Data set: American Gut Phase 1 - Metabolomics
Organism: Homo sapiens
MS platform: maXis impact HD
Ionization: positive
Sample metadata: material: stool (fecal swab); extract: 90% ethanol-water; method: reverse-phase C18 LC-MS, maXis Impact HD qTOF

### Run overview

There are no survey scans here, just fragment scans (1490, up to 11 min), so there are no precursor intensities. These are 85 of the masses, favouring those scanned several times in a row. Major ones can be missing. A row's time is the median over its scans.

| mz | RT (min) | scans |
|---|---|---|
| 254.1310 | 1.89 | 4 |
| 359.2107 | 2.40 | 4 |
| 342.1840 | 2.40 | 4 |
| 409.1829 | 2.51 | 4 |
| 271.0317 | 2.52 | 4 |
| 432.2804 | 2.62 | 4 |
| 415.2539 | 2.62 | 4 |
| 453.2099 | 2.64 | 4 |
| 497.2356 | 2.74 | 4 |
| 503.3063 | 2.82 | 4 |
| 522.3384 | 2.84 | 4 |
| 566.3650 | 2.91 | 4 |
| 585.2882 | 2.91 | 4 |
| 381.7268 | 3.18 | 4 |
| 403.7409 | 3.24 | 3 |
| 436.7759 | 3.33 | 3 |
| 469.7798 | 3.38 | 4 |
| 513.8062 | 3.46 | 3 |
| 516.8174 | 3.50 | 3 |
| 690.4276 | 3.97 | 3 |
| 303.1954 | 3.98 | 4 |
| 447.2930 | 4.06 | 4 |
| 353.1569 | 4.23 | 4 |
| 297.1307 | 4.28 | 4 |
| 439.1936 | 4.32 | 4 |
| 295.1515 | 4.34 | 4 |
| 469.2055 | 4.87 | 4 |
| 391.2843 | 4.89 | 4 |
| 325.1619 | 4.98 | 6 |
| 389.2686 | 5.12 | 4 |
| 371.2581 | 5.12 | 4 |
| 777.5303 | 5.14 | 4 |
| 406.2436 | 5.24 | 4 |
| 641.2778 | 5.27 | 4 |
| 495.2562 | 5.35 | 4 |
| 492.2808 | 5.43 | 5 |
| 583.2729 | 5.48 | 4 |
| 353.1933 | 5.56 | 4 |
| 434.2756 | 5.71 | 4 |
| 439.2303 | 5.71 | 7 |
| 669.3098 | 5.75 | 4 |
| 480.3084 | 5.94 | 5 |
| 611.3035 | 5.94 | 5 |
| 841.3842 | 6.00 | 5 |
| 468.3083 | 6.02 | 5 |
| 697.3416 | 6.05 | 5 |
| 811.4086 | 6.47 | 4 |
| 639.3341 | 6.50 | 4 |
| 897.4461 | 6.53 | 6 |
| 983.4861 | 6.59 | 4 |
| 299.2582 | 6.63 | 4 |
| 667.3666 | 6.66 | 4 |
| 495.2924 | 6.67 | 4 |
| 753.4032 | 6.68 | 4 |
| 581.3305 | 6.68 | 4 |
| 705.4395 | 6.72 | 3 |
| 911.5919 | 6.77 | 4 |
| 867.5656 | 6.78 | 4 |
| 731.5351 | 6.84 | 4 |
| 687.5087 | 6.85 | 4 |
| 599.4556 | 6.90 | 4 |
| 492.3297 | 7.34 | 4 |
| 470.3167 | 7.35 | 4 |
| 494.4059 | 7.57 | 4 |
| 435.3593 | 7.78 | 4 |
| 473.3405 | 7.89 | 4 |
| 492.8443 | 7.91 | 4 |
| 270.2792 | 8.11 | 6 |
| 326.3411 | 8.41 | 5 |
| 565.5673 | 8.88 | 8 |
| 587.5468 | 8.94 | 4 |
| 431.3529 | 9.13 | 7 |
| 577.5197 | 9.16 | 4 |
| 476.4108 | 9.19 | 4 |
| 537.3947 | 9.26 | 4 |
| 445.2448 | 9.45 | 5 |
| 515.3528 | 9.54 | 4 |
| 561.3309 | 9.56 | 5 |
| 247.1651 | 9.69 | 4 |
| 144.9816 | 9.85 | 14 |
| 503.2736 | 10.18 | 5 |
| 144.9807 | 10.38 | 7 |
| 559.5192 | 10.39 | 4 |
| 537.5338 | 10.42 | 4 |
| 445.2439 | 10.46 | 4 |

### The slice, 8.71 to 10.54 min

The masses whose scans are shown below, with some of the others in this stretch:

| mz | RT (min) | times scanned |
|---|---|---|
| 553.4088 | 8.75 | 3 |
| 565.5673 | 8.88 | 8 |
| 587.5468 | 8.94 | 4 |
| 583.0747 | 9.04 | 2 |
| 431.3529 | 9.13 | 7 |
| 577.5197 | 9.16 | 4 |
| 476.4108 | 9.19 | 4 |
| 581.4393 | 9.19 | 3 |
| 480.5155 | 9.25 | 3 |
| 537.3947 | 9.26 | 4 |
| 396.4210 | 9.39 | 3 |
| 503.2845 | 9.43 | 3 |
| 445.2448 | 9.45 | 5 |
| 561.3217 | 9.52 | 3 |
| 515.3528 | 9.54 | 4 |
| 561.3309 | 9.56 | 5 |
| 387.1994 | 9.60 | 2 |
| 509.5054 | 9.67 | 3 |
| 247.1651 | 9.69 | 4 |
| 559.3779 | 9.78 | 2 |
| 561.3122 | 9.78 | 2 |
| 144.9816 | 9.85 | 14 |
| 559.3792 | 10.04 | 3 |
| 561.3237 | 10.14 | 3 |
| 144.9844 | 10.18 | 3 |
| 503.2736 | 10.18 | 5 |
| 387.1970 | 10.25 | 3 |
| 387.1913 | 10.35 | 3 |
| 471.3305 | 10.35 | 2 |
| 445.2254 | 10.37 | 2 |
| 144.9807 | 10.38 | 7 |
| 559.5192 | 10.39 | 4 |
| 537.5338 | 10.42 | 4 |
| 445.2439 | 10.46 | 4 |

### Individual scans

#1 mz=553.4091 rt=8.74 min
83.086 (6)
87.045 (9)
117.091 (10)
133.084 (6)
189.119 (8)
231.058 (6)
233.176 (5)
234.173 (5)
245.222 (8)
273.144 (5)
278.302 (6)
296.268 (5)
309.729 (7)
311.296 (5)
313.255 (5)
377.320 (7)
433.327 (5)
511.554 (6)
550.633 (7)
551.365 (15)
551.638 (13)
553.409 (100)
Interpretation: Best ion formula, uncertain: C30H58NaO7+. A better scan would help confirm this.

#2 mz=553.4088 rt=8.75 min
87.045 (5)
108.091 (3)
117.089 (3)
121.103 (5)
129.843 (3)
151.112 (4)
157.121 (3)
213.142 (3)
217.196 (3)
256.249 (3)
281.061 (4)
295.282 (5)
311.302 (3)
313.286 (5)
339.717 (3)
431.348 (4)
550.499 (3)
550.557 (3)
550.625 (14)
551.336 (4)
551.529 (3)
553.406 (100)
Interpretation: Best ion formula, uncertain: C30H58NaO7+. A better scan would help confirm this.

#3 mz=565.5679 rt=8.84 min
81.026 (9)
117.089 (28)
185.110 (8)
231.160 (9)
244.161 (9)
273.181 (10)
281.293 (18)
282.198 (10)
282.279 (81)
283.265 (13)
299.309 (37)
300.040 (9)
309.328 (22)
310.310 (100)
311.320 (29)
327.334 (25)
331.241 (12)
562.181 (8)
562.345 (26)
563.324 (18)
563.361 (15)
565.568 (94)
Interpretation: Best ion formula, uncertain: C36H73N2O2+.

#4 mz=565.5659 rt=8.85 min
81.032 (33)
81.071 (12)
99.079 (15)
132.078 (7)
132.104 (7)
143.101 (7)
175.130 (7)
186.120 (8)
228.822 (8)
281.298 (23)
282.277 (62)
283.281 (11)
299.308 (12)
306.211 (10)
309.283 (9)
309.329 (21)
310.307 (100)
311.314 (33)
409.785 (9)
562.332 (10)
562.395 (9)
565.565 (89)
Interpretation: Best ion formula, uncertain: C36H73N2O2+.

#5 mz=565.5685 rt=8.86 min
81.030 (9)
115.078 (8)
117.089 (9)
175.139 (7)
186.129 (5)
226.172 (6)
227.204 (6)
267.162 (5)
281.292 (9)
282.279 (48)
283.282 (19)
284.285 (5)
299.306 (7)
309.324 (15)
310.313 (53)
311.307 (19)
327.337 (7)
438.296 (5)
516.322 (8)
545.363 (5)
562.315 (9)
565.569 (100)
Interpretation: Ion formula C36H73N2O2+; adduct and structure open. A better scan would help confirm this.

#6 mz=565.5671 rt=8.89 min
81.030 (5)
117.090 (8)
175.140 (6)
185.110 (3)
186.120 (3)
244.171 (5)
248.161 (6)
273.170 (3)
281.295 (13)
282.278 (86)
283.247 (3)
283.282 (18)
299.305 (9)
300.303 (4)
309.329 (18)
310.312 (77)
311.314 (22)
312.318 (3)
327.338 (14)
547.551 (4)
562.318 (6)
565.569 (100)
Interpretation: Ion formula C36H73N2O2+; adduct and structure open. A better scan would help confirm this.

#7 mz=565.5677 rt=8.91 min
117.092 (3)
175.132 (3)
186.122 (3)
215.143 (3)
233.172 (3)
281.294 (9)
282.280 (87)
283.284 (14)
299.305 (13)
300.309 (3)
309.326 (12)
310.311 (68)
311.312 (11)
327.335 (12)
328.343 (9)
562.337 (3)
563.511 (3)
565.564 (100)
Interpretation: Likely N-[2-(hexadecanoylamino)ethyl]octadecanamide, CCCCCCCCCCCCCCCCCC(=O)NCCNC(=O)CCCCCCCCCCCCCCC or a close isomer (C36H72N2O2, [M+H]+).
Peak assignments:
281.294 C18H37N2+
282.280 C18H36NO+
299.305 C18H39N2O+
309.326 C20H41N2+
310.311 C20H40NO+
327.335 C20H43N2O+
565.564 precursor

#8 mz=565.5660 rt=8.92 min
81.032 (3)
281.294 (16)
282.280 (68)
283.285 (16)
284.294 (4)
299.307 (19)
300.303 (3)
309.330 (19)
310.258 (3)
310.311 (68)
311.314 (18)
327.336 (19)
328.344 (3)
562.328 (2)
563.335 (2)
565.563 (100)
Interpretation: Likely N-[2-(hexadecanoylamino)ethyl]octadecanamide, CCCCCCCCCCCCCCCCCC(=O)NCCNC(=O)CCCCCCCCCCCCCCC or a close isomer (C36H72N2O2, [M+H]+). Likely class: Fatty Acyls.
Peak assignments:
281.294 C18H37N2+
282.280 C18H36NO+
284.294 C18H38NO+
310.311 C20H40NO+
327.336 C20H43N2O+
565.563 precursor

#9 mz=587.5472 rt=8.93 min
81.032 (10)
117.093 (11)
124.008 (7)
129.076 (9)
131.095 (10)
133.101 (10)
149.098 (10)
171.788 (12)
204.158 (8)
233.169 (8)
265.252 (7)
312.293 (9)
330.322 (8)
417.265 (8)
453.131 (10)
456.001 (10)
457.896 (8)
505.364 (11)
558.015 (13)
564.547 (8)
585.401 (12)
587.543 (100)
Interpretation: Appears at about the same time as scan 7, and together they fit one molecule, C36H72N2O2, as [M+H]+ there and [M+Na]+ here. That would make the ion C36H72N2NaO2+.

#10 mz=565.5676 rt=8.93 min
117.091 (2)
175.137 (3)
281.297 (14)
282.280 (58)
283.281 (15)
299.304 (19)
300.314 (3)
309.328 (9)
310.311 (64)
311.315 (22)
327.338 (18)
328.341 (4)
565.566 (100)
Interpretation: Likely N-[2-(hexadecanoylamino)ethyl]octadecanamide, CCCCCCCCCCCCCCCCCC(=O)NCCNC(=O)CCCCCCCCCCCCCCC or a close isomer (C36H72N2O2, [M+H]+).
Peak assignments:
282.280 C18H36NO+
299.304 C18H39N2O+
310.311 C20H40NO+
327.338 C20H43N2O+
565.566 precursor

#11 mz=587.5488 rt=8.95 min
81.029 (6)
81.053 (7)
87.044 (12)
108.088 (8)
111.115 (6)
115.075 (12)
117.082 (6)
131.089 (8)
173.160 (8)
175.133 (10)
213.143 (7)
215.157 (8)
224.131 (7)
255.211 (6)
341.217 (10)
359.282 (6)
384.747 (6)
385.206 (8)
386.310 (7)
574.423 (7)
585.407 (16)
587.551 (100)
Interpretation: Appears at about the same time as scan 7, and the two masses fit one molecule, C36H72N2O2, as [M+H]+ there and [M+Na]+ here. That would make the ion C36H72N2NaO2+.

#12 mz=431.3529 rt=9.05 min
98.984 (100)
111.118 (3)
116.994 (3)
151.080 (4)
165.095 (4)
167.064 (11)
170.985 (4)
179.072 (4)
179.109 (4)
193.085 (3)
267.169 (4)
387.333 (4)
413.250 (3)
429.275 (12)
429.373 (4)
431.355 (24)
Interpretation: Best ion formula, uncertain: C28H47O3+. A better scan would help confirm this. Some main peaks are unassigned, so the spectrum may be mixed.

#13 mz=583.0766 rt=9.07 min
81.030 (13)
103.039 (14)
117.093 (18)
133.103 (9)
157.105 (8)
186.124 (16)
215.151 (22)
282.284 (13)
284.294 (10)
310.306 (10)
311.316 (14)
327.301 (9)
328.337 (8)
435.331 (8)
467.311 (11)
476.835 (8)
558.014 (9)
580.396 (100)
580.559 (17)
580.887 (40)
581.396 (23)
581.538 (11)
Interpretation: Low-mass fragments fit 103.039 C4H7O3+. Formula: undetermined. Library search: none.

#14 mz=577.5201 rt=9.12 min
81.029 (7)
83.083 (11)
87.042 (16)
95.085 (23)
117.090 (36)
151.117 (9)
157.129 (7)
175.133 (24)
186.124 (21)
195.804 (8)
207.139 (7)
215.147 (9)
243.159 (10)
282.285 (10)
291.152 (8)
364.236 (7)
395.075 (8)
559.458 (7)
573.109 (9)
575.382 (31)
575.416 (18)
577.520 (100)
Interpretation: Best ion formula, uncertain: C37H69O4+.

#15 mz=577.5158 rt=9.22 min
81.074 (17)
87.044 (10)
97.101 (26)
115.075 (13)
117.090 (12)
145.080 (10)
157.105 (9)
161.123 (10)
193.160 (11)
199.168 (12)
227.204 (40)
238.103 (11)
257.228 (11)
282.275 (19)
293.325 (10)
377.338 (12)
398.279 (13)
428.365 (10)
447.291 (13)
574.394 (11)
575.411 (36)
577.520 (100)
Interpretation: Low-mass fragments fit 97.101 C7H13+, 87.044 C4H7O2+. Formula: undetermined. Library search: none.

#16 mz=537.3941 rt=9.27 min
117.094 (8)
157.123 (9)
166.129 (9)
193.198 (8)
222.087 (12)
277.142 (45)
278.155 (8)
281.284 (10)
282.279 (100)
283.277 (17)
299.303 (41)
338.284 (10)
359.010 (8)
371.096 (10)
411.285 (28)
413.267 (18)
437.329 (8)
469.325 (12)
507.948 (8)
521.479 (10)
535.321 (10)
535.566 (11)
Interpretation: Best ion formula, uncertain: C35H53O4+. Some main peaks are unassigned, so the spectrum may be mixed.

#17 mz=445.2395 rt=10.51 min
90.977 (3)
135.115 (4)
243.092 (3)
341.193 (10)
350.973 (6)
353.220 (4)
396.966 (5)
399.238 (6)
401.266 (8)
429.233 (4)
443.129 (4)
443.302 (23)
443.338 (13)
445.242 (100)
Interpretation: Best ion formula, uncertain: C27H30FN4O+. A better scan would help confirm this.

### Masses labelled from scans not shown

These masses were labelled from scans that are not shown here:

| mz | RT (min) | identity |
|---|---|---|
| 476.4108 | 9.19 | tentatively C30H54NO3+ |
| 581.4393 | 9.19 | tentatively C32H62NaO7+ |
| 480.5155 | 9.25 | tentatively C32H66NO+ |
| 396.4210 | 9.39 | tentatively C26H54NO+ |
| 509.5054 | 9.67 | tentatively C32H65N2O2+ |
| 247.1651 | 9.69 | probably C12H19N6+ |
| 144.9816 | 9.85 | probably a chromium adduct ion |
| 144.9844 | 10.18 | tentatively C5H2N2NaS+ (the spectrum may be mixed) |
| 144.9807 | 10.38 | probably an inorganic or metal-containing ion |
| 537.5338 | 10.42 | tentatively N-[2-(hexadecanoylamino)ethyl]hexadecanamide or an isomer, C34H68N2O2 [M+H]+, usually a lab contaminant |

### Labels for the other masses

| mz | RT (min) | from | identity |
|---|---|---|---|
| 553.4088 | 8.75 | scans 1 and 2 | tentatively C30H58NaO7+ |
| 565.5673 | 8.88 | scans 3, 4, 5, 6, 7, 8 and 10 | likely N-[2-(hexadecanoylamino)ethyl]octadecanamide or an isomer, C36H72N2O2 [M+H]+, usually a lab contaminant |
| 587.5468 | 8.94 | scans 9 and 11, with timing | probably [M+Na]+ of the molecule that gives 565.5673 (likely N-[2-(hexadecanoylamino)ethyl]octadecanamide or an isomer), usually a lab contaminant |
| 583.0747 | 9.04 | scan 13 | unassigned |
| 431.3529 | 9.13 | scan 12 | tentatively C28H47O3+ (the spectrum may be mixed) |
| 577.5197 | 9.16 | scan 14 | tentatively C37H69O4+ |
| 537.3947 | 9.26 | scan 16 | tentatively C35H53O4+ (the spectrum may be mixed) |
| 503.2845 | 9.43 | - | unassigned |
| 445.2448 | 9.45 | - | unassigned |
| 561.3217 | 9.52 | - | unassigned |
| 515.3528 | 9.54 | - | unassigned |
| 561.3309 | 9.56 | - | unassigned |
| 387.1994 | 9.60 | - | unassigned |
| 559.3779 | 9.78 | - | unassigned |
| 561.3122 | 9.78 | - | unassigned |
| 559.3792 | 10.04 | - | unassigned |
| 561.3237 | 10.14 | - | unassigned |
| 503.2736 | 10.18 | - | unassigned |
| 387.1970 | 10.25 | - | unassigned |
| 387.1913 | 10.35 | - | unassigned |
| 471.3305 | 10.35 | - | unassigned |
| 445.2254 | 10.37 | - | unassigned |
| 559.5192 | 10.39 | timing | probably [M+Na]+ of the molecule that gives 537.5338 (tentatively N-[2-(hexadecanoylamino)ethyl]hexadecanamide or an isomer), usually a lab contaminant |
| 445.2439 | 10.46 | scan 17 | tentatively C27H30FN4O+ |

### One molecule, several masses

- At 8.88 min, 2 masses probably come from one molecule, likely N-[2-(hexadecanoylamino)ethyl]octadecanamide or an isomer (C36H72N2O2), usually a lab contaminant: 565.5673 [M+H]+ and 587.5468 [M+Na]+.
- At 10.42 min, 2 masses probably come from one molecule, tentatively N-[2-(hexadecanoylamino)ethyl]hexadecanamide or an isomer (C34H68N2O2), usually a lab contaminant: 537.5338 [M+H]+ and 559.5192 [M+Na]+.